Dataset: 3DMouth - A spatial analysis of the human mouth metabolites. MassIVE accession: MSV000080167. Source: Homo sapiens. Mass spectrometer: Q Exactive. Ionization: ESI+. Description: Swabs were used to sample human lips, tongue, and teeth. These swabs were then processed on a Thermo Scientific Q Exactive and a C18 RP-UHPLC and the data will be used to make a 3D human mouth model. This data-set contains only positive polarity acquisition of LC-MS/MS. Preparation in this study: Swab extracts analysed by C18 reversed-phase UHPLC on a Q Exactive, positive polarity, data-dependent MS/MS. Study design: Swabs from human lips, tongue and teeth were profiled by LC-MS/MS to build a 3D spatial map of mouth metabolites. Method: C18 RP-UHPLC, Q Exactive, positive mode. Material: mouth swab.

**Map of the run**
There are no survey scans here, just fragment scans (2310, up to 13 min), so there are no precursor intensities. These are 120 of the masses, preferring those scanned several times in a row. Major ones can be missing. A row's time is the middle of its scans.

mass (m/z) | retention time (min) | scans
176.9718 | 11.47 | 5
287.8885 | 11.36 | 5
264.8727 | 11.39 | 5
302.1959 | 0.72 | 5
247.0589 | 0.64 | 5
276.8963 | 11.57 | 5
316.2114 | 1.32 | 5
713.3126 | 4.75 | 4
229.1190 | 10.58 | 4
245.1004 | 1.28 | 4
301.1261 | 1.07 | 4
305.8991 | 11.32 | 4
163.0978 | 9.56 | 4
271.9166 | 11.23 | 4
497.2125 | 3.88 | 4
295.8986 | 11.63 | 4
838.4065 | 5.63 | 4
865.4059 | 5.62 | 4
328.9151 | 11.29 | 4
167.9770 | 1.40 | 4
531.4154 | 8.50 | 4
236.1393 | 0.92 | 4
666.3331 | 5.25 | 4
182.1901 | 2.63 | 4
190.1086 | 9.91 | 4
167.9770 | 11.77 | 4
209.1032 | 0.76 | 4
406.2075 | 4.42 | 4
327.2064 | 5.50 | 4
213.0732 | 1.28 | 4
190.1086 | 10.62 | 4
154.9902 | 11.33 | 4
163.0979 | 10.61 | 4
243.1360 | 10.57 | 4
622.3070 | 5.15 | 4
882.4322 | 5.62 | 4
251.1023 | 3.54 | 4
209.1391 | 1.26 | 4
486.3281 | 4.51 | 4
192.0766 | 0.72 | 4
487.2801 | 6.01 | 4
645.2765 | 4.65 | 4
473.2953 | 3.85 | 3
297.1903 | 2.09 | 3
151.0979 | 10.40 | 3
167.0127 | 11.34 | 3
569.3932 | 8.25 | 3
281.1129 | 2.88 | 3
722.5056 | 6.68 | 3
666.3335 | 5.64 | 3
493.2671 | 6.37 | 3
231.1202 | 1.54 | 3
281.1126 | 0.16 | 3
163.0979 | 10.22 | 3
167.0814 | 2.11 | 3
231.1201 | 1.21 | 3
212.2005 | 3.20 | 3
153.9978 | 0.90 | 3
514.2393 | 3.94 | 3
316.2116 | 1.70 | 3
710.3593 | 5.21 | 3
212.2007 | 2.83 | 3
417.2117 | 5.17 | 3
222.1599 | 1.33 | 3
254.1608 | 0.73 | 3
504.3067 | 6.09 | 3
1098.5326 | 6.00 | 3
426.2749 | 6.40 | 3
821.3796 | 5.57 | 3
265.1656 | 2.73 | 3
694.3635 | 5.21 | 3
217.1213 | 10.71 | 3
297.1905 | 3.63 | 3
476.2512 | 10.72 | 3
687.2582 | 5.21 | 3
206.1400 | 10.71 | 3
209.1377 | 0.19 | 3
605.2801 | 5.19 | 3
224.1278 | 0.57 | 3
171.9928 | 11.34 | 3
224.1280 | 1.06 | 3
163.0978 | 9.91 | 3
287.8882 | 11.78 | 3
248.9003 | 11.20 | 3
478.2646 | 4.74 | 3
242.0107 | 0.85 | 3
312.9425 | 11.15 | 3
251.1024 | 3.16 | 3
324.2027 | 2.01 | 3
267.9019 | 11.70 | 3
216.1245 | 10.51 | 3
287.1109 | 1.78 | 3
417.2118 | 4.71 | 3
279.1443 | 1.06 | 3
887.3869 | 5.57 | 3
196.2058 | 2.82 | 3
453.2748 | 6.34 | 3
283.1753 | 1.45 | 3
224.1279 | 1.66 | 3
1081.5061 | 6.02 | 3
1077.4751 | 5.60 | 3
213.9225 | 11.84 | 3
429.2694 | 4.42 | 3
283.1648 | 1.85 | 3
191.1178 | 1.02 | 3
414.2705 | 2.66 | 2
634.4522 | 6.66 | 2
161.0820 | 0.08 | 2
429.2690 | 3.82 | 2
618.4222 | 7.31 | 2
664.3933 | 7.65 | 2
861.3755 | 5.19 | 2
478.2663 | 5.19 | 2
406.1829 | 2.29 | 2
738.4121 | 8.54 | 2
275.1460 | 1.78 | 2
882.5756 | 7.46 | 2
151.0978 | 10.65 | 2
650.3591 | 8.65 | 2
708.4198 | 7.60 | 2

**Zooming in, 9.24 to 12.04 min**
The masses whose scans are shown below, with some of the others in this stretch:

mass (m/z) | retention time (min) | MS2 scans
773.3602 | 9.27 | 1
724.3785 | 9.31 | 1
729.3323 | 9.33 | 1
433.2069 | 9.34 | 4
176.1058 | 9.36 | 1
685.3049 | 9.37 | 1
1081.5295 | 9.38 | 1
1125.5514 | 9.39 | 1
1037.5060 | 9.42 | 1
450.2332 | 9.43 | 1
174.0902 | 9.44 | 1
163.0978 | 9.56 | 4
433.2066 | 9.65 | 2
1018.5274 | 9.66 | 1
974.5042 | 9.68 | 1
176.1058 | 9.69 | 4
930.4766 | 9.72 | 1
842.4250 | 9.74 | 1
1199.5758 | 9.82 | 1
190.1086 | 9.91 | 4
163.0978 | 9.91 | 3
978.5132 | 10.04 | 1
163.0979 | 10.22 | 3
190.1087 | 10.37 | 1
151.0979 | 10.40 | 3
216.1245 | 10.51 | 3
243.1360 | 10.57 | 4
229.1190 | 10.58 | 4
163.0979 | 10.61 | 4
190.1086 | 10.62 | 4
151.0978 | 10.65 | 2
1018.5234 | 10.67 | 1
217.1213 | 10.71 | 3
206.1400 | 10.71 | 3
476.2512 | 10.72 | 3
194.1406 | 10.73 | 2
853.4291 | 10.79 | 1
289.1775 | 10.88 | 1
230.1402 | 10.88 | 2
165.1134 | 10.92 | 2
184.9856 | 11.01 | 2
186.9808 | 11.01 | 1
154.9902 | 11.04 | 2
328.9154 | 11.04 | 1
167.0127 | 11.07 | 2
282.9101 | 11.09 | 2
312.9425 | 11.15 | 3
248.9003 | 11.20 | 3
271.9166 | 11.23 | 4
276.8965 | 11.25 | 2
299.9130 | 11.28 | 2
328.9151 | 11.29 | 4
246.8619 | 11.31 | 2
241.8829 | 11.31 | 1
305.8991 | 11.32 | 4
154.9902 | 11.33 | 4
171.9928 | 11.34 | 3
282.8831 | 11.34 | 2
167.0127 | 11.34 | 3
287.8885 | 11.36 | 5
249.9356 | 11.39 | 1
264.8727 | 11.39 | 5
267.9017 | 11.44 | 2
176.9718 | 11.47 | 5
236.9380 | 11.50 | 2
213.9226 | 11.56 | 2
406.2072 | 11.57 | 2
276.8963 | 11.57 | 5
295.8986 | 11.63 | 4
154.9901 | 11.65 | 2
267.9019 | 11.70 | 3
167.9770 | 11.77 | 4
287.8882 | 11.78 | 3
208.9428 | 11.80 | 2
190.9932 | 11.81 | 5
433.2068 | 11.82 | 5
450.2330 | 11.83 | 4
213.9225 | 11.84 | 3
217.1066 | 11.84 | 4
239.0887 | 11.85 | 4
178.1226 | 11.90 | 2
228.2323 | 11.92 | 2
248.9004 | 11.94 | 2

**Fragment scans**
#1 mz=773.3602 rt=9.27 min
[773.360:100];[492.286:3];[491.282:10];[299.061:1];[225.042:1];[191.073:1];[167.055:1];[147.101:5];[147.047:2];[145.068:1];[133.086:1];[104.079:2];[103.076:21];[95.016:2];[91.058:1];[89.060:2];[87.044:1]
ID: Fragments with one fitting formula: 103.076 C5H11O2+, 89.060 C4H9O2+.

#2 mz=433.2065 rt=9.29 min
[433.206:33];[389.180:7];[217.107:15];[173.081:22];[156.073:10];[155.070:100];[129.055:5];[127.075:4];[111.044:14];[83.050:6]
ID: Tentatively 1,4,7,14,17,20-hexaoxacyclohexacosane-8,13,21,26-tetrone, O=C1CCCCC(=O)OCCOCCOC(=O)CCCCC(=O)OCCOCCO1 (C20H32O10, [M+H]+).
Peaks:
- 433.206 precursor
- 389.180 C18H29O9+ (loss of C2H4O)
- 217.107 C10H17O5+
- 173.081 C8H13O4+
- 129.055 C6H9O3+
- 127.075 C7H11O2+
- 111.044 C6H7O2+
- 83.050 C5H7O+
Structure candidates for C20H32O10 [M+H]+, most likely first:
- 1,4,7,14,17,20-hexaoxacyclohexacosane-8,13,21,26-tetrone, O=C1CCCCC(=O)OCCOCCOC(=O)CCCCC(=O)OCCOCCO1: 67%
- other: 33%

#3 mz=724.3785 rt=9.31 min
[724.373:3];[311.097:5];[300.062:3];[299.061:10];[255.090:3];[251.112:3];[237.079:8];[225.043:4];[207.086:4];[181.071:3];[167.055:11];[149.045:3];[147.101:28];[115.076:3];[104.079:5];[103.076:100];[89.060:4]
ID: Fragments with one fitting formula: 103.076 C5H11O2+. Candidate ion formulas, none certain: C37H55N3NaO10+, score 0.31.

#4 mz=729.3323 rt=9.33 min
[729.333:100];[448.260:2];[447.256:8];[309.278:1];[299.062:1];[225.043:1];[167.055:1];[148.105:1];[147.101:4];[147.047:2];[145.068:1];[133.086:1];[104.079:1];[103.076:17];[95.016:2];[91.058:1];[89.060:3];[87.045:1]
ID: Fragments with one fitting formula: 103.076 C5H11O2+, 89.060 C4H9O2+. Commonly read as 89.060 (polyethylene glycol unit), though other structures fit.

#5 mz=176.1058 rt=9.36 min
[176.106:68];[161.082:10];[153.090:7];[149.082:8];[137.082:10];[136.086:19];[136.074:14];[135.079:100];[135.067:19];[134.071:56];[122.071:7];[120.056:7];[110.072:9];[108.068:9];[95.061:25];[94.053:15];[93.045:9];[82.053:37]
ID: Fragments with one fitting formula: 137.082 C6H9N4+, 135.067 C6H7N4+, 134.071 C7H8N3+, 122.071 C6H8N3+, 120.056 C6H6N3+, 110.072 C5H8N3+.

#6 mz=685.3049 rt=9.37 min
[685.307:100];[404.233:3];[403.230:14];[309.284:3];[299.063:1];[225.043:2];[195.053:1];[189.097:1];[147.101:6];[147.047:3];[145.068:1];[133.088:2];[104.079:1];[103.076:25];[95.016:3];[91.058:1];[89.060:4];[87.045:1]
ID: Fragments with one fitting formula: 103.076 C5H11O2+, 89.060 C4H9O2+. Commonly read as 89.060 (polyethylene glycol unit), though other structures fit.

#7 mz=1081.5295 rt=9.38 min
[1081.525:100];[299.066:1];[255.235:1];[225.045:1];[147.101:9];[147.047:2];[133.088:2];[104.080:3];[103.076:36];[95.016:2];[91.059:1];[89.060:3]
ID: Fragments with one fitting formula: 103.076 C5H11O2+, 89.060 C4H9O2+.

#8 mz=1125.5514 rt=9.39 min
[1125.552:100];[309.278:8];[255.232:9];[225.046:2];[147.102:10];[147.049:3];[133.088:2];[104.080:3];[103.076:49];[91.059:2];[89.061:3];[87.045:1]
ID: Fragments with one fitting formula: 147.102 C7H15O3+, 103.076 C5H11O2+.

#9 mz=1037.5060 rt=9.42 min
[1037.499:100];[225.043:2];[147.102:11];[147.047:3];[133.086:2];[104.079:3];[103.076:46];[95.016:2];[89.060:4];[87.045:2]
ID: Fragments with one fitting formula: 103.076 C5H11O2+, 89.060 C4H9O2+.

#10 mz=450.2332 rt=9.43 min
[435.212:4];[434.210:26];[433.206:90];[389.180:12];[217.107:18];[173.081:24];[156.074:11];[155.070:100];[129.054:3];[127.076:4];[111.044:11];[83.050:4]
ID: [M+NH4]+ of C20H32O10, probably 1,4,7,14,17,20-hexaoxacyclohexacosane-8,13,21,26-tetrone, O=C1CCCCC(=O)OCCOCCOC(=O)CCCCC(=O)OCCOCCO1.
Peaks:
- 433.206 C20H33O10+ (loss of NH3)
- 389.180 C18H29O9+ (loss of C2H7NO)
- 217.107 C10H17O5+
- 173.081 C8H13O4+
- 111.044 C6H7O2+
- 83.050 C5H7O+
Structure candidates for C20H32O10 [M+NH4]+, most likely first:
- 1,4,7,14,17,20-hexaoxacyclohexacosane-8,13,21,26-tetrone, O=C1CCCCC(=O)OCCOCCOC(=O)CCCCC(=O)OCCOCCO1: 74%
- other: 26%

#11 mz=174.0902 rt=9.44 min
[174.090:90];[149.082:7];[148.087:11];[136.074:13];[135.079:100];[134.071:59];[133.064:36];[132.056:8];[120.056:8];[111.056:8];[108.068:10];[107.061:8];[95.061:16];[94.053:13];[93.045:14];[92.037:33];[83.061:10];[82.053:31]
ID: Fragments with one fitting formula: 134.071 C7H8N3+, 132.056 C7H6N3+, 120.056 C6H6N3+, 107.061 C6H7N2+.

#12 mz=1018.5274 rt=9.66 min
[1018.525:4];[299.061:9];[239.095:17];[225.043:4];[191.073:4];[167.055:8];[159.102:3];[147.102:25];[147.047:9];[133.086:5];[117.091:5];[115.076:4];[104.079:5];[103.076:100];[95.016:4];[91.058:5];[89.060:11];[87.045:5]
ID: Fragments with one fitting formula: 103.076 C5H11O2+, 89.060 C4H9O2+.

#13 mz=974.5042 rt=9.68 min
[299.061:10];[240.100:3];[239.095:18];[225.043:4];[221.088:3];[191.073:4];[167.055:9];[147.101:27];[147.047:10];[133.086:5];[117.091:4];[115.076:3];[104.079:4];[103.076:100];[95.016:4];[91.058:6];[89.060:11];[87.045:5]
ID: Fragments with one fitting formula: 103.076 C5H11O2+, 89.060 C4H9O2+, 87.045 C4H7O2+.

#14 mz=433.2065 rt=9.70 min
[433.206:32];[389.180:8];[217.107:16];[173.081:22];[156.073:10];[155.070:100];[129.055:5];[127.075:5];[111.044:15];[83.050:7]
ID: Tentatively 1,4,7,14,17,20-hexaoxacyclohexacosane-8,13,21,26-tetrone, O=C1CCCCC(=O)OCCOCCOC(=O)CCCCC(=O)OCCOCCO1 (C20H32O10, [M+H]+).
Peaks:
- 433.206 precursor
- 389.180 C18H29O9+ (loss of C2H4O)
- 217.107 C10H17O5+
- 173.081 C8H13O4+
- 129.055 C6H9O3+
- 127.075 C7H11O2+
- 111.044 C6H7O2+
- 83.050 C5H7O+
Structure candidates for C20H32O10 [M+H]+, most likely first:
- 1,4,7,14,17,20-hexaoxacyclohexacosane-8,13,21,26-tetrone, O=C1CCCCC(=O)OCCOCCOC(=O)CCCCC(=O)OCCOCCO1: 67%
- other: 33%

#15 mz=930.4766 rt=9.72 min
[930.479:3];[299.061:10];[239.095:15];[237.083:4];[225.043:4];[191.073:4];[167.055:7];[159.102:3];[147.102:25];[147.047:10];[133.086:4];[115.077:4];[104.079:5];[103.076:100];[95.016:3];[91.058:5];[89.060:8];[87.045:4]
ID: Fragments with one fitting formula: 103.076 C5H11O2+, 89.060 C4H9O2+.

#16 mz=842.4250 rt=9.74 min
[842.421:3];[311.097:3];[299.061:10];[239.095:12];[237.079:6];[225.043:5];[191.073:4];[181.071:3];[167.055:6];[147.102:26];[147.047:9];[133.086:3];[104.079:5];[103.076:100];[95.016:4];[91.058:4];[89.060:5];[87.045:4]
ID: Fragments with one fitting formula: 103.076 C5H11O2+, 89.060 C4H9O2+.

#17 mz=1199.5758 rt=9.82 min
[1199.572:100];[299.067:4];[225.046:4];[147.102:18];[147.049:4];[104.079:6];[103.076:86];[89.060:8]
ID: Fragments with one fitting formula: 103.076 C5H11O2+, 89.060 C4H9O2+.

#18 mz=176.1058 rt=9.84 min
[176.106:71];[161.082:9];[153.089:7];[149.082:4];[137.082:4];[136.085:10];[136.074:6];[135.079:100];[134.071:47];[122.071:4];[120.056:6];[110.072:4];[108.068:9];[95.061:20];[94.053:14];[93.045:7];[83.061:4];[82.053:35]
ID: Fragments with one fitting formula: 134.071 C7H8N3+, 120.056 C6H6N3+.

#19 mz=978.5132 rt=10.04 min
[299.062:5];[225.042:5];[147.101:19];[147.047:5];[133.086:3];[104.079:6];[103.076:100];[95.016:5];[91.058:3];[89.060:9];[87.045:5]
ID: Fragments with one fitting formula: 103.076 C5H11O2+, 89.060 C4H9O2+.

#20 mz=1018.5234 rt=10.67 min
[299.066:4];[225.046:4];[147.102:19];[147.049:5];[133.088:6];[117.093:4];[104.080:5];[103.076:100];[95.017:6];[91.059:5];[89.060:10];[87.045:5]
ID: Fragments with one fitting formula: 147.102 C7H15O3+, 103.076 C5H11O2+, 89.060 C4H9O2+.

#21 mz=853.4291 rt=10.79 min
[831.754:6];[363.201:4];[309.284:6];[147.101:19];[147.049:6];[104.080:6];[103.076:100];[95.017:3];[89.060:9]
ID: Fragments with one fitting formula: 103.076 C5H11O2+, 89.060 C4H9O2+.

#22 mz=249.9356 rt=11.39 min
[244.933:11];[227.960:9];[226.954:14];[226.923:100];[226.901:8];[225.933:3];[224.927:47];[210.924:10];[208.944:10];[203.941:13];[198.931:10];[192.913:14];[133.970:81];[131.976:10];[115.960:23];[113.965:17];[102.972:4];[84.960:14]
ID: Likely inorganic or metal-containing ion.

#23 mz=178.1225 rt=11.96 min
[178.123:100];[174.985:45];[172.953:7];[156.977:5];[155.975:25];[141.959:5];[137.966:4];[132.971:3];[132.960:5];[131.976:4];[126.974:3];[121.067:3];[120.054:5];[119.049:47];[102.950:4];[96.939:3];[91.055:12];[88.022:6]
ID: Best ion formula, uncertain: C11H16NO+.

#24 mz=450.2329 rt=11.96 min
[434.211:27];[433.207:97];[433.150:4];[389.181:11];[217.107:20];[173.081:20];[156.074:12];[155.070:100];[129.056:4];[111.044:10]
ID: [M+NH4]+ of C20H32O10, probably 1,4,7,14,17,20-hexaoxacyclohexacosane-8,13,21,26-tetrone, O=C1CCCCC(=O)OCCOCCOC(=O)CCCCC(=O)OCCOCCO1. Likely class: Carboxylic acids and derivatives.
Peaks:
- 433.207 C20H33O10+ (loss of NH3)
- 389.181 C18H29O9+ (loss of C2H7NO)
- 217.107 C10H17O5+
- 173.081 C8H13O4+
- 111.044 C6H7O2+
Structure candidates for C20H32O10 [M+NH4]+, most likely first:
- 1,4,7,14,17,20-hexaoxacyclohexacosane-8,13,21,26-tetrone, O=C1CCCCC(=O)OCCOCCOC(=O)CCCCC(=O)OCCOCCO1: 74%
- other: 26%

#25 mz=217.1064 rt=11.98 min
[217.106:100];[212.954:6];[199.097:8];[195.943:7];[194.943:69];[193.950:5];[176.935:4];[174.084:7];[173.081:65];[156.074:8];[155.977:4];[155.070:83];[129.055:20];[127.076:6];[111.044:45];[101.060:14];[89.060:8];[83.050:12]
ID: Fragments with one fitting formula: 129.055 C6H9O3+, 127.076 C7H11O2+, 111.044 C6H7O2+, 101.060 C5H9O2+, 89.060 C4H9O2+.

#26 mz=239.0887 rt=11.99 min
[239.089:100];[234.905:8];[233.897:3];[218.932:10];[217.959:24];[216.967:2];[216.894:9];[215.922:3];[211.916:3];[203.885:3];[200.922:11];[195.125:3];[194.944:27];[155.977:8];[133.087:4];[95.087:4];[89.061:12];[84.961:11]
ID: Ion formula C10H16NaO5+; adduct and structure open. This ion alone may not settle the call.

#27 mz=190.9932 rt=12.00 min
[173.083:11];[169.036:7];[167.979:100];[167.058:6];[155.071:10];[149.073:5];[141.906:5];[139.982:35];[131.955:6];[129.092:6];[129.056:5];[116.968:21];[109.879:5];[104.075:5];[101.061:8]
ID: Likely inorganic or metal-containing ion. This scan alone may not settle the call.

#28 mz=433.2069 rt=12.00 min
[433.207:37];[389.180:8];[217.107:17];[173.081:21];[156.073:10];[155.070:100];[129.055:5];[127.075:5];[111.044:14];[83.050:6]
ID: Tentatively 1,4,7,14,17,20-hexaoxacyclohexacosane-8,13,21,26-tetrone, O=C1CCCCC(=O)OCCOCCOC(=O)CCCCC(=O)OCCOCCO1 (C20H32O10, [M+H]+).
Peaks:
- 433.207 precursor
- 389.180 C18H29O9+ (loss of C2H4O)
- 217.107 C10H17O5+
- 173.081 C8H13O4+
- 129.055 C6H9O3+
- 127.075 C7H11O2+
- 111.044 C6H7O2+
- 83.050 C5H7O+
Structure candidates for C20H32O10 [M+H]+, most likely first:
- 1,4,7,14,17,20-hexaoxacyclohexacosane-8,13,21,26-tetrone, O=C1CCCCC(=O)OCCOCCOC(=O)CCCCC(=O)OCCOCCO1: 67%
- other: 33%

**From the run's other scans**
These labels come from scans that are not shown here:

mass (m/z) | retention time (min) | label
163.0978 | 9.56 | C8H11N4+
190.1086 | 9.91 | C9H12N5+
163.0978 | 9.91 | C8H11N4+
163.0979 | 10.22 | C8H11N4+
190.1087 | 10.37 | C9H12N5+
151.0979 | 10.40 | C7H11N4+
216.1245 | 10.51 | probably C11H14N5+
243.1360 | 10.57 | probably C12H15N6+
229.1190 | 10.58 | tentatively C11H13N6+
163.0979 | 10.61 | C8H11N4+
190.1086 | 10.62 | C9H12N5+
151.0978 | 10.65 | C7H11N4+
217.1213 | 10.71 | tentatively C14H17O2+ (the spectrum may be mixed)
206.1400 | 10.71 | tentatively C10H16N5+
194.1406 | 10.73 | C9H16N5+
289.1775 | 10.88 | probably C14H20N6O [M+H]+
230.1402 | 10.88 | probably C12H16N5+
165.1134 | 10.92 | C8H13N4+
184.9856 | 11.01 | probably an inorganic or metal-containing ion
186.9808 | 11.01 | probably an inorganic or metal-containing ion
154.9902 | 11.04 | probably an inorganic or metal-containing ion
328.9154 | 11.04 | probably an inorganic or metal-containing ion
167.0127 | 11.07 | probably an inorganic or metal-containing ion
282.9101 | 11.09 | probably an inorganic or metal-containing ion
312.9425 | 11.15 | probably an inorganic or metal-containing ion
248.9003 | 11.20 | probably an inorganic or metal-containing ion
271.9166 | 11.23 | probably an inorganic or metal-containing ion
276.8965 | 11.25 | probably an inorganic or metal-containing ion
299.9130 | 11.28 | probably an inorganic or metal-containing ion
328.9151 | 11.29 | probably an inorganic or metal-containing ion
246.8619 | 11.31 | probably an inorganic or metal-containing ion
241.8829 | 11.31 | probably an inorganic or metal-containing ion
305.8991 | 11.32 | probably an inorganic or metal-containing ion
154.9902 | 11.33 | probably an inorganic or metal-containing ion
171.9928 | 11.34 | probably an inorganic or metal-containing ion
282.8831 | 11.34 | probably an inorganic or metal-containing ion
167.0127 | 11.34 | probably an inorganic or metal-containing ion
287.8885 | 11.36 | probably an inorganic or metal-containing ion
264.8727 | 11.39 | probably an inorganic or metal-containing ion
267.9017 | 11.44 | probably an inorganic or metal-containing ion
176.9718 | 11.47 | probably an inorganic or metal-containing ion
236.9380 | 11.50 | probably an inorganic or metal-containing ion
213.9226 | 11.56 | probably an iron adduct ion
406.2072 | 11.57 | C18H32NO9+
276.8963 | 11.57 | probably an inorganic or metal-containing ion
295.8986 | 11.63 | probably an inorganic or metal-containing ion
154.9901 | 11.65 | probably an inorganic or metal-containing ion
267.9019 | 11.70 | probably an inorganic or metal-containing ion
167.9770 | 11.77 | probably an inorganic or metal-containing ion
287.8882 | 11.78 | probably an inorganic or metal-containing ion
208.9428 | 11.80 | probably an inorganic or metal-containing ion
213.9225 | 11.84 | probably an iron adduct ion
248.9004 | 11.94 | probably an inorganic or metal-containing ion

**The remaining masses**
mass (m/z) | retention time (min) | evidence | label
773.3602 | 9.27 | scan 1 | unknown
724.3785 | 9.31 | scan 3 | unknown
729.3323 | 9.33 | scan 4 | unknown
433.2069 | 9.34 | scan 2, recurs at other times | tentatively 1,4,7,14,17,20-hexaoxacyclohexacosane-8,13,21,26-tetrone, C20H32O10 [M+H]+, usually a lab contaminant (perhaps background, or a peak's tail)
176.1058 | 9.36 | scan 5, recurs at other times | unknown (perhaps background, or a peak's tail)
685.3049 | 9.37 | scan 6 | unknown
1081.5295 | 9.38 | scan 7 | unknown
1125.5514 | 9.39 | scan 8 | unknown
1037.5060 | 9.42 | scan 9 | unknown
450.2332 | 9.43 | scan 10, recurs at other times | likely 1,4,7,14,17,20-hexaoxacyclohexacosane-8,13,21,26-tetrone, C20H32O10 [M+NH4]+, usually a lab contaminant (perhaps background, or a peak's tail)
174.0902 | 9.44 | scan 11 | unknown
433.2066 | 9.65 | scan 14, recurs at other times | tentatively 1,4,7,14,17,20-hexaoxacyclohexacosane-8,13,21,26-tetrone, C20H32O10 [M+H]+, usually a lab contaminant (perhaps background, or a peak's tail)
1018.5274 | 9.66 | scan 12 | unknown
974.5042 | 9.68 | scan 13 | unknown
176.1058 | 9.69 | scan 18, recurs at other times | unknown (perhaps background, or a peak's tail)
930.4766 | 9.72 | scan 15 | unknown
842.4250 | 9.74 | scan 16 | unknown
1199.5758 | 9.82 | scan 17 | unknown
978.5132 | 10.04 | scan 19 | unknown
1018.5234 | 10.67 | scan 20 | unknown
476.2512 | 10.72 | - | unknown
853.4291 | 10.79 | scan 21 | unknown
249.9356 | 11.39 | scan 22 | probably an inorganic or metal-containing ion
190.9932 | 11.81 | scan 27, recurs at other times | probably an inorganic or metal-containing ion (perhaps background, or a peak's tail)
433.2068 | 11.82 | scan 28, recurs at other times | tentatively 1,4,7,14,17,20-hexaoxacyclohexacosane-8,13,21,26-tetrone, C20H32O10 [M+H]+, usually a lab contaminant (perhaps background, or a peak's tail)
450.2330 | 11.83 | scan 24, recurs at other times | likely 1,4,7,14,17,20-hexaoxacyclohexacosane-8,13,21,26-tetrone, C20H32O10 [M+NH4]+, usually a lab contaminant (perhaps background, or a peak's tail)
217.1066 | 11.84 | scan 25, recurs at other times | unknown (perhaps background, or a peak's tail)
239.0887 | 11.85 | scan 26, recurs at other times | probably C10H16NaO5+ (perhaps background, or a peak's tail)
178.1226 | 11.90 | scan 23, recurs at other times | tentatively C11H16NO+ (perhaps background, or a peak's tail)
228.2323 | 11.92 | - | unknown